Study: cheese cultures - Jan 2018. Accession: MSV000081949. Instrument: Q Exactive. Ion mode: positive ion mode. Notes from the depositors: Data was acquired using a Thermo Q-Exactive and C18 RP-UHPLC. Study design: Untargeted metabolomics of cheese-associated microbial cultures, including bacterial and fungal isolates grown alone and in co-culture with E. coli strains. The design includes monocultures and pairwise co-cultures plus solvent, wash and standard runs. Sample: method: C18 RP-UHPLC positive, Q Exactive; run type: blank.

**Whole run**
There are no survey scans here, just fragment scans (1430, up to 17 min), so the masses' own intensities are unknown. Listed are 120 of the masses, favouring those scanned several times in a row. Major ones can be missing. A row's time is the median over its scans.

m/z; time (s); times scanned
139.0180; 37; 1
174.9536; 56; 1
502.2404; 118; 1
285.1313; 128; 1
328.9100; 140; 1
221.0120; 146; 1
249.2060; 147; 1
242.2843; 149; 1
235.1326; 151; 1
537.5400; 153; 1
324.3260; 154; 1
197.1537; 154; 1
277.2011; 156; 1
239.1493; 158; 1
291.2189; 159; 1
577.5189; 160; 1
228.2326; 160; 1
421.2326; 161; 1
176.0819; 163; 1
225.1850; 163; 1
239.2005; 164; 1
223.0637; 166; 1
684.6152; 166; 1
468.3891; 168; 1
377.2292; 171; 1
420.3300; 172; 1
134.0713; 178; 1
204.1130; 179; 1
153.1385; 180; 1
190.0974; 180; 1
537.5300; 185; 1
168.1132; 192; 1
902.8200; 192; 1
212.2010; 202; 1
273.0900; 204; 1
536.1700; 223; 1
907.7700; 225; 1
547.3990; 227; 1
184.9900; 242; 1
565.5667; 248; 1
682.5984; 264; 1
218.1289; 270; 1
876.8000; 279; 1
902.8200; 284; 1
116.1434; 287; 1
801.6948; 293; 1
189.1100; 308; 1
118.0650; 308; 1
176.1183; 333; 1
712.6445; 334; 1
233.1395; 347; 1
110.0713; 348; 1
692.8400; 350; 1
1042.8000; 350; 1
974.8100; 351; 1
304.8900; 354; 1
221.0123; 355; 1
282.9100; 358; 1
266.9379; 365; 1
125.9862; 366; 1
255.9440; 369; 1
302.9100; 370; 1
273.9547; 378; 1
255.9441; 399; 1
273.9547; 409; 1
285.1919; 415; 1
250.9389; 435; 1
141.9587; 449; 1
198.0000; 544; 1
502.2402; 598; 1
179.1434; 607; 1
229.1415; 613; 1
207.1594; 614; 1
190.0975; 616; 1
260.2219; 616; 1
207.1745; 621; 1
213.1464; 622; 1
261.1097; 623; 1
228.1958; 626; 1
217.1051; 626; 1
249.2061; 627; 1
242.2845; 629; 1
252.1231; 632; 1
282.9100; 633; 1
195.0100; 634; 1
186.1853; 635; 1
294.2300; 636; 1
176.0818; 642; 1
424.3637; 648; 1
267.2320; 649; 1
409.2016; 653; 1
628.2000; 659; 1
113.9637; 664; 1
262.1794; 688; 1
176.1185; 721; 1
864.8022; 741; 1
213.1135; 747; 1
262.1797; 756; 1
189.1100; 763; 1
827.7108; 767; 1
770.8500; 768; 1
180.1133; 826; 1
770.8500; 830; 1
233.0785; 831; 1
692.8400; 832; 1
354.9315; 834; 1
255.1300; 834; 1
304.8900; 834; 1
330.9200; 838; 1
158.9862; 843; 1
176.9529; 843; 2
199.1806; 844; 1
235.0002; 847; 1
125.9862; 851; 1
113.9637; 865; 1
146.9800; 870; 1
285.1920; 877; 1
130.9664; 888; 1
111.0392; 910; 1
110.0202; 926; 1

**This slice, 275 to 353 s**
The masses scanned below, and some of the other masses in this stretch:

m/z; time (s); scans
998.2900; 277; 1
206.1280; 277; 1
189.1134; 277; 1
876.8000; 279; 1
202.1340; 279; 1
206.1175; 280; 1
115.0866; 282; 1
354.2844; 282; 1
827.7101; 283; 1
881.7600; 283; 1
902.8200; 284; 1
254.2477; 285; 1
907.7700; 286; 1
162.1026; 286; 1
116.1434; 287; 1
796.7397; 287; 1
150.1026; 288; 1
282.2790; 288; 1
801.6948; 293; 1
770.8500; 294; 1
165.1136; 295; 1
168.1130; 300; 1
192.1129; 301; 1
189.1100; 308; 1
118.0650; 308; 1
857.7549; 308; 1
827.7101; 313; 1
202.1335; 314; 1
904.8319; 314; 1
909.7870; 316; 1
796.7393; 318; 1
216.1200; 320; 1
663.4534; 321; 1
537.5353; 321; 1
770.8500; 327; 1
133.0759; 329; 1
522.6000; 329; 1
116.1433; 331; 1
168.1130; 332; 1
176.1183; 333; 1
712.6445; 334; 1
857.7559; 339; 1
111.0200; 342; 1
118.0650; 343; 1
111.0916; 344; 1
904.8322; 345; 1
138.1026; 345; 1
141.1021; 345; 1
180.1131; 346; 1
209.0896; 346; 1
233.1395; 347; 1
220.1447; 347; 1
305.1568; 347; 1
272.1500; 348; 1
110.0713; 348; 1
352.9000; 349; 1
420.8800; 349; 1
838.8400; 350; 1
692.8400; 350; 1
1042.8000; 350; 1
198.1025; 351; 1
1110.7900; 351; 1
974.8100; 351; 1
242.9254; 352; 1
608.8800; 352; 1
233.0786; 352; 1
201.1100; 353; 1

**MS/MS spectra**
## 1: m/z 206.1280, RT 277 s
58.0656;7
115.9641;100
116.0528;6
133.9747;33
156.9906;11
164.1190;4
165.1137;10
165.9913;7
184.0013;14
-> Small ions: 165.1137 C8H13N4+, 58.0656 C3H8N+. Formula: undetermined. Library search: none.

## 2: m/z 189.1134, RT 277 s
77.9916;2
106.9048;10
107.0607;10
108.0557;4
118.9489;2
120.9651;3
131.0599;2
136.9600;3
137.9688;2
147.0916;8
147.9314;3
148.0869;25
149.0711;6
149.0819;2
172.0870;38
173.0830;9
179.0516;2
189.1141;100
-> Composition C10H13N4+; not identified further. Estimated probability 0.93.
Peaks:
- 189.1141 C10H13N4+ precursor
- 173.0830 C9H9N4+ (loss of CH4)
- 172.0870 C10H10N3+ (loss of NH3)
- 149.0819 C7H9N4+ (loss of C3H4)
- 148.0869 C8H10N3+ (loss of C2H3N)
- 147.0916 C9H11N2+ (loss of CH2N2)
- 131.0599 C8H7N2+ (loss of C2H6N2)
- 108.0557 C5H6N3+ (loss of C5H7N)
- 107.0607 C6H7N2+ (loss of C4H6N2)

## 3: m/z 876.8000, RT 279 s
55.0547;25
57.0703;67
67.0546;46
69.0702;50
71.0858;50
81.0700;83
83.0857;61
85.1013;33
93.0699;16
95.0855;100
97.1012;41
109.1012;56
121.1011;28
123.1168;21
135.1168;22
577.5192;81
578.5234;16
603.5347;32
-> Lipid: TG 52:2 (C55H102O6, [M+NH4]+).
Peaks:
- 603.5347 C39H71O4+
- 577.5192 C37H69O4+
- 135.1168 C10H15+
- 123.1168 C9H15+
- 121.1011 C9H13+
- 109.1012 C8H13+
- 97.1012 C7H13+
- 95.0855 C7H11+
- 93.0699 C7H9+
- 85.1013 C6H13+
- 83.0857 C6H11+
- 81.0700 C6H9+
- 71.0858 C5H11+
- 69.0702 C5H9+
- 67.0546 C5H7+
- 57.0703 C4H9+
- 55.0547 C4H7+

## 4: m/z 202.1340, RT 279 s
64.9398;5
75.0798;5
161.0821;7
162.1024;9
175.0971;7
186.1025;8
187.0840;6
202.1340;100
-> Ion formula probably C12H16N3+.

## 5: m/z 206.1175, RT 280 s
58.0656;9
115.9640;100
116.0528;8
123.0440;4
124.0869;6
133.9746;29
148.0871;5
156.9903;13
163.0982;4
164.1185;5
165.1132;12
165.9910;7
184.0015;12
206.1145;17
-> Ion formula probably C12H16NO2+. This spectrum alone may not be enough to confirm it. Much of the strong signal is not assigned to this ion.

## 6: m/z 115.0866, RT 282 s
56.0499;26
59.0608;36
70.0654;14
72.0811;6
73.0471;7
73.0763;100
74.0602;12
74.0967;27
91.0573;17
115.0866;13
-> Likely formula C5H10N2O ([M+H]+, ion C5H11N2O+). Estimated probability 0.96.
Peaks:
- 115.0866 C5H11N2O+ precursor
- 74.0602 C3H8NO+ (loss of C2H3N)
- 73.0763 C3H9N2+ (loss of C2H2O)
- 72.0811 C4H10N+ (loss of HNCO)
- 70.0654 C4H8N+ (loss of CH3NO)
- 59.0608 C2H7N2+ (loss of C3H4O)
- 56.0499 C3H6N+ (loss of C2H5NO)

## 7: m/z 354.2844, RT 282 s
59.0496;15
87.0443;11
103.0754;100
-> Likely formula C17H36O6 ([M+NH4]+, ion C17H40NO6+). Estimated probability 0.92. Likely class: Organooxygen compounds.
Candidates for C17H36O6 [M+NH4]+, with the chance of each:
- CCCCOCCOCCOCOCCOCCOCCCC: 0.24
- other: 0.76
Peaks:
- 103.0754 C5H11O2+
- 87.0443 C4H7O2+
- 59.0496 C3H7O+

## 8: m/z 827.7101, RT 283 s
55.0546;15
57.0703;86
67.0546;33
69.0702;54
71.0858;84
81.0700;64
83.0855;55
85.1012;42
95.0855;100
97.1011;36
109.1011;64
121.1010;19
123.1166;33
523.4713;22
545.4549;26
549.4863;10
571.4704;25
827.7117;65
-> Likely formula C51H96O6 ([M+Na]+, ion C51H96NaO6+). Estimated probability 0.87.
Peaks:
- 827.7117 C51H96NaO6+ precursor
- 571.4704 C35H64NaO4+
- 123.1166 C9H15+
- 121.1010 C9H13+
- 109.1011 C8H13+
- 97.1011 C7H13+
- 95.0855 C7H11+
- 85.1012 C6H13+
- 83.0855 C6H11+
- 81.0700 C6H9+
- 71.0858 C5H11+
- 69.0702 C5H9+
- 67.0546 C5H7+
- 57.0703 C4H9+
- 55.0546 C4H7+

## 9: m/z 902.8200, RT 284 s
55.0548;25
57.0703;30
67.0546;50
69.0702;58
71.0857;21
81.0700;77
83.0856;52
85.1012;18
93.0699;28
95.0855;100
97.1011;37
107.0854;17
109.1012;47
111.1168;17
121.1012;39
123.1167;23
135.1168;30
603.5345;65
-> triacylglycerol; TG 54:3; C57H104O6; [M+NH4]+.
Peaks:
- 603.5345 C39H71O4+
- 135.1168 C10H15+
- 123.1167 C9H15+
- 121.1012 C9H13+
- 111.1168 C8H15+
- 109.1012 C8H13+
- 107.0854 C8H11+
- 97.1011 C7H13+
- 95.0855 C7H11+
- 93.0699 C7H9+
- 85.1012 C6H13+
- 83.0856 C6H11+
- 81.0700 C6H9+
- 71.0857 C5H11+
- 69.0702 C5H9+
- 67.0546 C5H7+
- 57.0703 C4H9+
- 55.0548 C4H7+

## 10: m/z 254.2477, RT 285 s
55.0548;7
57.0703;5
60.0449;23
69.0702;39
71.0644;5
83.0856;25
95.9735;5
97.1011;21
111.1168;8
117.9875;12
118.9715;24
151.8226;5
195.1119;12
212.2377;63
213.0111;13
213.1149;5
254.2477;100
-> Composition C16H32NO+; not identified further. Estimated probability 0.98.
Candidates, with the chance of each:
- N-(3-hydroxytetradecan-2-yl)acetamide, CCCCCCCCCCCC(O)C(C)NC(C)=O as [M+H-H2O]+: 0.24
- N-[(Z)-tetradec-9-enyl]acetamide, CCCCC=CCCCCCCCCNC(C)=O as [M+H]+: 0.15
- other: 0.61
Peaks:
- 254.2477 C16H32NO+ precursor
- 212.2377 C14H30N+ (loss of C2H2O)
- 111.1168 C8H15+ (loss of C8H17NO)
- 97.1011 C7H13+ (loss of C9H19NO)
- 83.0856 C6H11+ (loss of C10H21NO)
- 69.0702 C5H9+ (loss of C11H23NO)
- 60.0449 C2H6NO+ (loss of C14H26)
- 57.0703 C4H9+ (loss of C12H23NO)
- 55.0548 C4H7+ (loss of C12H25NO)

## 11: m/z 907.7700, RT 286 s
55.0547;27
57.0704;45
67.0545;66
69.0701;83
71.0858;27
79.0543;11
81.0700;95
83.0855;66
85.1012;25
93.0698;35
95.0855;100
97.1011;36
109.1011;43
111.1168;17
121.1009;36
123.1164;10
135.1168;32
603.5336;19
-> Ion formula probably C57H104NaO6+.
Peaks:
- 135.1168 C10H15+
- 123.1164 C9H15+
- 121.1009 C9H13+
- 111.1168 C8H15+
- 109.1011 C8H13+
- 97.1011 C7H13+
- 95.0855 C7H11+
- 93.0698 C7H9+
- 85.1012 C6H13+
- 83.0855 C6H11+
- 81.0700 C6H9+
- 79.0543 C6H7+
- 71.0858 C5H11+
- 69.0701 C5H9+
- 67.0545 C5H7+
- 57.0704 C4H9+
- 55.0547 C4H7+

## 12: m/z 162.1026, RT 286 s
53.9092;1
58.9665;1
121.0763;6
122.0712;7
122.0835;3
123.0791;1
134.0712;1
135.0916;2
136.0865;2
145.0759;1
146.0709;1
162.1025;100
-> Composition C9H12N3+; not identified further. Estimated probability 1.00.
Peaks:
- 162.1025 C9H12N3+ precursor
- 146.0709 C8H8N3+ (loss of CH4)
- 145.0759 C9H9N2+ (loss of NH3)
- 136.0865 C7H10N3+ (loss of C2H2)
- 135.0916 C8H11N2+ (loss of HCN)
- 134.0712 C7H8N3+ (loss of C2H4)
- 122.0835 C7H10N2+•
- 122.0712 C6H8N3+ (loss of C3H4)
- 121.0763 C7H9N2+ (loss of C2H3N)

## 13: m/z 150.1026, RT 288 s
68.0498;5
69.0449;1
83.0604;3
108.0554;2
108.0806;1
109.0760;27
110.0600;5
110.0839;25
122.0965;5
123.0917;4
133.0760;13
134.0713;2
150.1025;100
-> Composition C8H12N3+; not identified further. Estimated probability 1.00.
Peaks:
- 150.1025 C8H12N3+ precursor
- 134.0713 C7H8N3+ (loss of CH4)
- 133.0760 C8H9N2+ (loss of NH3)
- 123.0917 C7H11N2+ (loss of HCN)
- 109.0760 C6H9N2+ (loss of C2H3N)
- 108.0806 C7H10N+ (loss of CH2N2)
- 108.0554 C5H6N3+ (loss of C3H6)
- 83.0604 C4H7N2+ (loss of C4H5N)
- 69.0449 C3H5N2+ (loss of C5H7N)
- 68.0498 C4H6N+ (loss of C4H6N2)

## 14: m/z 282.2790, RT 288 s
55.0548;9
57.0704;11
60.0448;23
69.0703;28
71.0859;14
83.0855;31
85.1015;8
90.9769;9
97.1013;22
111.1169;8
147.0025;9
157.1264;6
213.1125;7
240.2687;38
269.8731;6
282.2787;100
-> Composition C18H36NO+; not identified further. Estimated probability 1.00.
Candidates, with the chance of each:
- N-[(E)-hexadec-2-enyl]acetamide, CCCCCCCCCCCCCC=CCNC(C)=O as [M+H]+: 0.26
- N-[(2S,3R)-3-hydroxyhexadecan-2-yl]acetamide, CCCCCCCCCCCCCC(O)C(C)NC(C)=O as [M+H-H2O]+: 0.08
- other: 0.66
Peaks:
- 282.2787 C18H36NO+ precursor
- 240.2687 C16H34N+ (loss of C2H2O)
- 111.1169 C8H15+ (loss of C10H21NO)
- 97.1013 C7H13+ (loss of C11H23NO)
- 85.1015 C6H13+ (loss of C12H23NO)
- 83.0855 C6H11+ (loss of C12H25NO)
- 71.0859 C5H11+
- 69.0703 C5H9+
- 60.0448 C2H6NO+
- 57.0704 C4H9+
- 55.0548 C4H7+

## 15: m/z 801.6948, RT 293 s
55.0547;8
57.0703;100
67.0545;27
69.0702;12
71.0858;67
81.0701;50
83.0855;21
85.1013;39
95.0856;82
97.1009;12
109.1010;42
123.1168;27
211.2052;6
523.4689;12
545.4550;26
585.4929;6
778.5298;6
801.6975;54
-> Ion formula probably C49H94NaO6+.
Peaks:
- 801.6975 C49H94NaO6+ precursor
- 545.4550 C33H62NaO4+
- 523.4689 C31H64NaO4+
- 211.2052 C14H27O+
- 123.1168 C9H15+
- 109.1010 C8H13+
- 97.1009 C7H13+
- 95.0856 C7H11+
- 85.1013 C6H13+
- 83.0855 C6H11+
- 81.0701 C6H9+
- 71.0858 C5H11+
- 69.0702 C5H9+
- 67.0545 C5H7+
- 57.0703 C4H9+
- 55.0547 C4H7+

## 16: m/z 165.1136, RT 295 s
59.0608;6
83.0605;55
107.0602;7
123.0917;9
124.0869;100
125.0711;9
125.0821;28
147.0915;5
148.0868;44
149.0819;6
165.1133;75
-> Composition C8H13N4+; not identified further. Estimated probability 1.00.
Peaks:
- 165.1133 C8H13N4+ precursor
- 149.0819 C7H9N4+ (loss of CH4)
- 148.0868 C8H10N3+ (loss of NH3)
- 125.0821 C5H9N4+ (loss of C3H4)
- 124.0869 C6H10N3+ (loss of C2H3N)
- 123.0917 C7H11N2+ (loss of CH2N2)
- 107.0602 C6H7N2+ (loss of C2H6N2)
- 83.0605 C4H7N2+ (loss of C4H6N2)
- 59.0608 C2H7N2+ (loss of C6H6N2)

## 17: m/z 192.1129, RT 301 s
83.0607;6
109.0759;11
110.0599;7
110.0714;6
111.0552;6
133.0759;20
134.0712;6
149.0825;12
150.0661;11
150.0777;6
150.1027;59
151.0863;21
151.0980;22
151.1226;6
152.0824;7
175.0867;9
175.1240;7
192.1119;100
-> Ion formula probably C10H14N3O+. Estimated probability 0.78.
Peaks:
- 192.1119 C10H14N3O+ precursor
- 175.0867 C10H11N2O+ (loss of NH3)
- 152.0824 C7H10N3O+ (loss of C3H4)
- 151.0863 C8H11N2O+ (loss of C2H3N)
- 150.1027 C8H12N3+ (loss of C2H2O)
- 150.0661 C7H8N3O+ (loss of C3H6)
- 134.0712 C7H8N3+ (loss of C3H6O)
- 133.0759 C8H9N2+ (loss of C2H5NO)
- 111.0552 C5H7N2O+ (loss of C5H7N)
- 110.0714 C5H8N3+ (loss of C5H6O)
- 110.0599 C6H8NO+ (loss of C4H6N2)
- 109.0759 C6H9N2+ (loss of C4H5NO)
- 83.0607 C4H7N2+ (loss of C6H7NO)

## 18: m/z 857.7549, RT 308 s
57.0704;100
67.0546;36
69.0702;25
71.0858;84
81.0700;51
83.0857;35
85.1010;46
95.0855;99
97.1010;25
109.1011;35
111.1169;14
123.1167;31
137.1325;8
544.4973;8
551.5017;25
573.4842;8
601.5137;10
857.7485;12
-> Likely formula C53H102O6 ([M+Na]+, ion C53H102NaO6+). Estimated probability 0.77. Likely class: Glycerolipids.
Peaks:
- 857.7485 C53H102NaO6+ precursor
- 573.4842 C35H66NaO4+
- 137.1325 C10H17+
- 123.1167 C9H15+
- 111.1169 C8H15+
- 109.1011 C8H13+
- 97.1010 C7H13+
- 95.0855 C7H11+
- 85.1010 C6H13+
- 83.0857 C6H11+
- 81.0700 C6H9+
- 71.0858 C5H11+
- 69.0702 C5H9+
- 67.0546 C5H7+
- 57.0704 C4H9+

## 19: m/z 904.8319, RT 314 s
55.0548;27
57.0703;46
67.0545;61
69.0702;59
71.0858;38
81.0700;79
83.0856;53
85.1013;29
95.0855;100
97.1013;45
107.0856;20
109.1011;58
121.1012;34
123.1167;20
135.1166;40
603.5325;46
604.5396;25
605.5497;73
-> Level 3: TG 54:2 | C57H106O6 | [M+NH4]+.
Peaks:
- 605.5497 C39H73O4+
- 135.1166 C10H15+
- 123.1167 C9H15+
- 121.1012 C9H13+
- 109.1011 C8H13+
- 107.0856 C8H11+
- 97.1013 C7H13+
- 95.0855 C7H11+
- 85.1013 C6H13+
- 83.0856 C6H11+
- 81.0700 C6H9+
- 71.0858 C5H11+
- 69.0702 C5H9+
- 67.0545 C5H7+
- 57.0703 C4H9+
- 55.0548 C4H7+

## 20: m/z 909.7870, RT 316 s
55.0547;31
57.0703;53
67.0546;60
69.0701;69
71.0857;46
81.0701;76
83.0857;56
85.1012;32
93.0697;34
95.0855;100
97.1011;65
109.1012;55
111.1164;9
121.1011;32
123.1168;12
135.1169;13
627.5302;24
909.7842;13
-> Likely formula C57H106O6 ([M+Na]+, ion C57H106NaO6+). Estimated probability 0.89.
Peaks:
- 909.7842 C57H106NaO6+ precursor
- 135.1169 C10H15+
- 123.1168 C9H15+
- 121.1011 C9H13+
- 111.1164 C8H15+
- 109.1012 C8H13+
- 97.1011 C7H13+
- 95.0855 C7H11+
- 93.0697 C7H9+
- 85.1012 C6H13+
- 83.0857 C6H11+
- 81.0701 C6H9+
- 71.0857 C5H11+
- 69.0701 C5H9+
- 67.0546 C5H7+
- 57.0703 C4H9+
- 55.0547 C4H7+

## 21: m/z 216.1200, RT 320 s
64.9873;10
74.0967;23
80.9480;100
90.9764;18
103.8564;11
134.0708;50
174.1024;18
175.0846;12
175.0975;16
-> Small ions: 134.0708 C7H8N3+, 74.0967 C4H12N+. Formula: undetermined. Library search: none.

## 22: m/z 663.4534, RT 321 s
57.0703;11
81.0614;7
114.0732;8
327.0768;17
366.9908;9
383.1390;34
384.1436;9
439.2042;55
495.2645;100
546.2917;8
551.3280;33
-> Likely Tris(2,4-di-tert-butylphenyl)phosphate, CC(C)(C)c1ccc(OP(=O)(Oc2ccc(C(C)(C)C)cc2C(C)(C)C)Oc2ccc(C(C)(C)C)cc2C(C)(C)C)c(C(C)(C)C)c1 or a close isomer (C42H63O4P, [M+H]+). Estimated probability 0.76.
Candidates for C42H63O4P [M+H]+, with the chance of each:
- Tris(2,4-di-tert-butylphenyl)phosphate, CC(C)(C)c1ccc(OP(=O)(Oc2ccc(C(C)(C)C)cc2C(C)(C)C)Oc2ccc(C(C)(C)C)cc2C(C)(C)C)c(C(C)(C)C)c1: 0.30
- tris(3,5-ditert-butylphenyl) phosphate, CC(C)(C)c1cc(OP(=O)(Oc2cc(C(C)(C)C)cc(C(C)(C)C)c2)Oc2cc(C(C)(C)C)cc(C(C)(C)C)c2)cc(C(C)(C)C)c1: 0.05
- tris[2-(2,4,4-trimethylpentan-2-yl)phenyl] phosphate, CC(C)(C)CC(C)(C)c1ccccc1OP(=O)(Oc1ccccc1C(C)(C)CC(C)(C)C)Oc1ccccc1C(C)(C)CC(C)(C)C: 0.05
- other: 0.60
Peaks:
- 551.3280 C34H48O4P+ (loss of C8H16)
- 495.2645 C30H40O4P+ (loss of C12H24)
- 439.2042 C26H32O4P+
- 57.0703 C4H9+

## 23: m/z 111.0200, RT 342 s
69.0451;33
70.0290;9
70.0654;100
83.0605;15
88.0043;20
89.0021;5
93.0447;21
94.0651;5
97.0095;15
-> Formula: undetermined. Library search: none.

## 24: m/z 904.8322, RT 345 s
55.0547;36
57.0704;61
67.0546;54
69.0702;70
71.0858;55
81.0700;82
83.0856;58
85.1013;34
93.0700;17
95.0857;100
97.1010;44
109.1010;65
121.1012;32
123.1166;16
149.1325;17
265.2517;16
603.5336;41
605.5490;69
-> Lipid: TG 54:2 (C57H106O6, [M+NH4]+).
Peaks:
- 605.5490 C39H73O4+
- 603.5336 C39H71O4+
- 149.1325 C11H17+
- 123.1166 C9H15+
- 121.1012 C9H13+
- 109.1010 C8H13+
- 97.1010 C7H13+
- 95.0857 C7H11+
- 93.0700 C7H9+
- 85.1013 C6H13+
- 83.0856 C6H11+
- 81.0700 C6H9+
- 71.0858 C5H11+
- 69.0702 C5H9+
- 67.0546 C5H7+
- 57.0704 C4H9+
- 55.0547 C4H7+

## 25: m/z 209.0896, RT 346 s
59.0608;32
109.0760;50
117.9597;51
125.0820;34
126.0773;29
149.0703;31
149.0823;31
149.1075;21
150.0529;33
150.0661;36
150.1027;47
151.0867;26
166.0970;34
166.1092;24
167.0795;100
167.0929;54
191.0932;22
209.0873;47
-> Composition C8H14N2NaO3+; not identified further. Another ion of the same compound would help confirm this. Estimated probability 0.94.
Peaks:
- 209.0873 C8H14N2NaO3+ precursor
- 167.0795 C6H12N2NaO2+ (loss of C2H2O)
- 151.0867 C8H11N2O+
- 150.0529 C6H9NNaO2+ (loss of C2H5NO)
- 149.0703 C8H9N2O+
- 109.0760 C6H9N2+ (loss of C2H5NaO3)
- 59.0608 C2H7N2+ (loss of C6H7NaO3)

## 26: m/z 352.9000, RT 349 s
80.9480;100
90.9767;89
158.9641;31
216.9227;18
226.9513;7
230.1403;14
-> Reads as inorganic or metal-containing ion. Estimated probability 0.80.

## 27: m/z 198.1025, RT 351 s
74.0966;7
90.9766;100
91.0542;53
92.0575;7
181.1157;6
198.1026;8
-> Small ions: 91.0542 C7H7+, 74.0966 C4H12N+. Commonly read as 91.0542 (benzyl or tropylium), though other structures fit. Formula: undetermined. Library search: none.

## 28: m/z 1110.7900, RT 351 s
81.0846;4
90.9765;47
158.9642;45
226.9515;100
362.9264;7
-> Reads as salt cluster ion. Estimated probability 0.89.

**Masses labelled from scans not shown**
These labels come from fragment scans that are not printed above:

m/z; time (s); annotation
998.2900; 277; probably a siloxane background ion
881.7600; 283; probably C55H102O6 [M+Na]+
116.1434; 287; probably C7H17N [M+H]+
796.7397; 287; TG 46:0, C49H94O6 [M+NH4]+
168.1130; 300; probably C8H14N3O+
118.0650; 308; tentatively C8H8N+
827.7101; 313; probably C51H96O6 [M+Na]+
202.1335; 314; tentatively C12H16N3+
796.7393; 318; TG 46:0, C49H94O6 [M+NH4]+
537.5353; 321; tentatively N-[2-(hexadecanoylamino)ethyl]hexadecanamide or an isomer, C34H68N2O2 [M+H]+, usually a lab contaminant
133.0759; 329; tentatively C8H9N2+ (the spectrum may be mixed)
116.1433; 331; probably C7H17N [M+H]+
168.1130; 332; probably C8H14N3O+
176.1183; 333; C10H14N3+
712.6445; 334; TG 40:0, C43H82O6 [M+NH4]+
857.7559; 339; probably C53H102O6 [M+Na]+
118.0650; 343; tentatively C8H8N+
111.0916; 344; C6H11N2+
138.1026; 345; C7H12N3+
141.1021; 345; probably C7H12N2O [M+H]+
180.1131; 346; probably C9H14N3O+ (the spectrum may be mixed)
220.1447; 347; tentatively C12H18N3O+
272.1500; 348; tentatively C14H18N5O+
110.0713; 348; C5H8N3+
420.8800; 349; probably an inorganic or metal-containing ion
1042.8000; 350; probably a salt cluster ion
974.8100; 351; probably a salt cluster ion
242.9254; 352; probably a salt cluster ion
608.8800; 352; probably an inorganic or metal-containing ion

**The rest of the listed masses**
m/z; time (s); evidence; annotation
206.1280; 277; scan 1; not assigned
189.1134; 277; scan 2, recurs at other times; C10H13N4+ (perhaps background, or a peak's tail)
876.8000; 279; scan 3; TG 52:2, C55H102O6 [M+NH4]+
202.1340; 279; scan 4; tentatively C12H16N3+
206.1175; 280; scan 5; tentatively C12H16NO2+ (the spectrum may be mixed)
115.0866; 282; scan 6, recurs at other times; probably C5H10N2O [M+H]+ (perhaps background, or a peak's tail)
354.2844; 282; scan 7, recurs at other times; probably C17H36O6 [M+NH4]+ (perhaps background, or a peak's tail)
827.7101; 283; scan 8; probably C51H96O6 [M+Na]+
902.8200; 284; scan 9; TG 54:3, C57H104O6 [M+NH4]+
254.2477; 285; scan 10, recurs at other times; C16H32NO+ (perhaps background, or a peak's tail)
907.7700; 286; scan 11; tentatively C57H104NaO6+
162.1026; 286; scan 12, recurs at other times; C9H12N3+ (perhaps background, or a peak's tail)
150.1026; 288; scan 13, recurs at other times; C8H12N3+ (perhaps background, or a peak's tail)
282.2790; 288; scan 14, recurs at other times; C18H36NO+ (perhaps background, or a peak's tail)
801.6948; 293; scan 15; tentatively C49H94NaO6+
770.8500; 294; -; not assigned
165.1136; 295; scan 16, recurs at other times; C8H13N4+ (perhaps background, or a peak's tail)
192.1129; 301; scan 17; tentatively C10H14N3O+
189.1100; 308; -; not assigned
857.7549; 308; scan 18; probably C53H102O6 [M+Na]+
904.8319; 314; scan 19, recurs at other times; TG 54:2, C57H106O6 [M+NH4]+ (perhaps background, or a peak's tail)
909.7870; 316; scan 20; probably C57H106O6 [M+Na]+
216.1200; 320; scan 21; not assigned
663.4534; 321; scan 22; likely Tris(2,4-di-tert-butylphenyl)phosphate or an isomer, C42H63O4P [M+H]+, usually a lab contaminant
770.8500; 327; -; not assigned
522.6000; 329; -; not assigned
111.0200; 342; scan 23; not assigned
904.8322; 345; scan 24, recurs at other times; TG 54:2, C57H106O6 [M+NH4]+ (perhaps background, or a peak's tail)
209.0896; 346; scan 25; probably C8H14N2NaO3+
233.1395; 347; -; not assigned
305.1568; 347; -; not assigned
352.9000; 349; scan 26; probably an inorganic or metal-containing ion
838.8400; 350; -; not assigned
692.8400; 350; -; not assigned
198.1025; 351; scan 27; not assigned
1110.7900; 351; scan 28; probably a salt cluster ion
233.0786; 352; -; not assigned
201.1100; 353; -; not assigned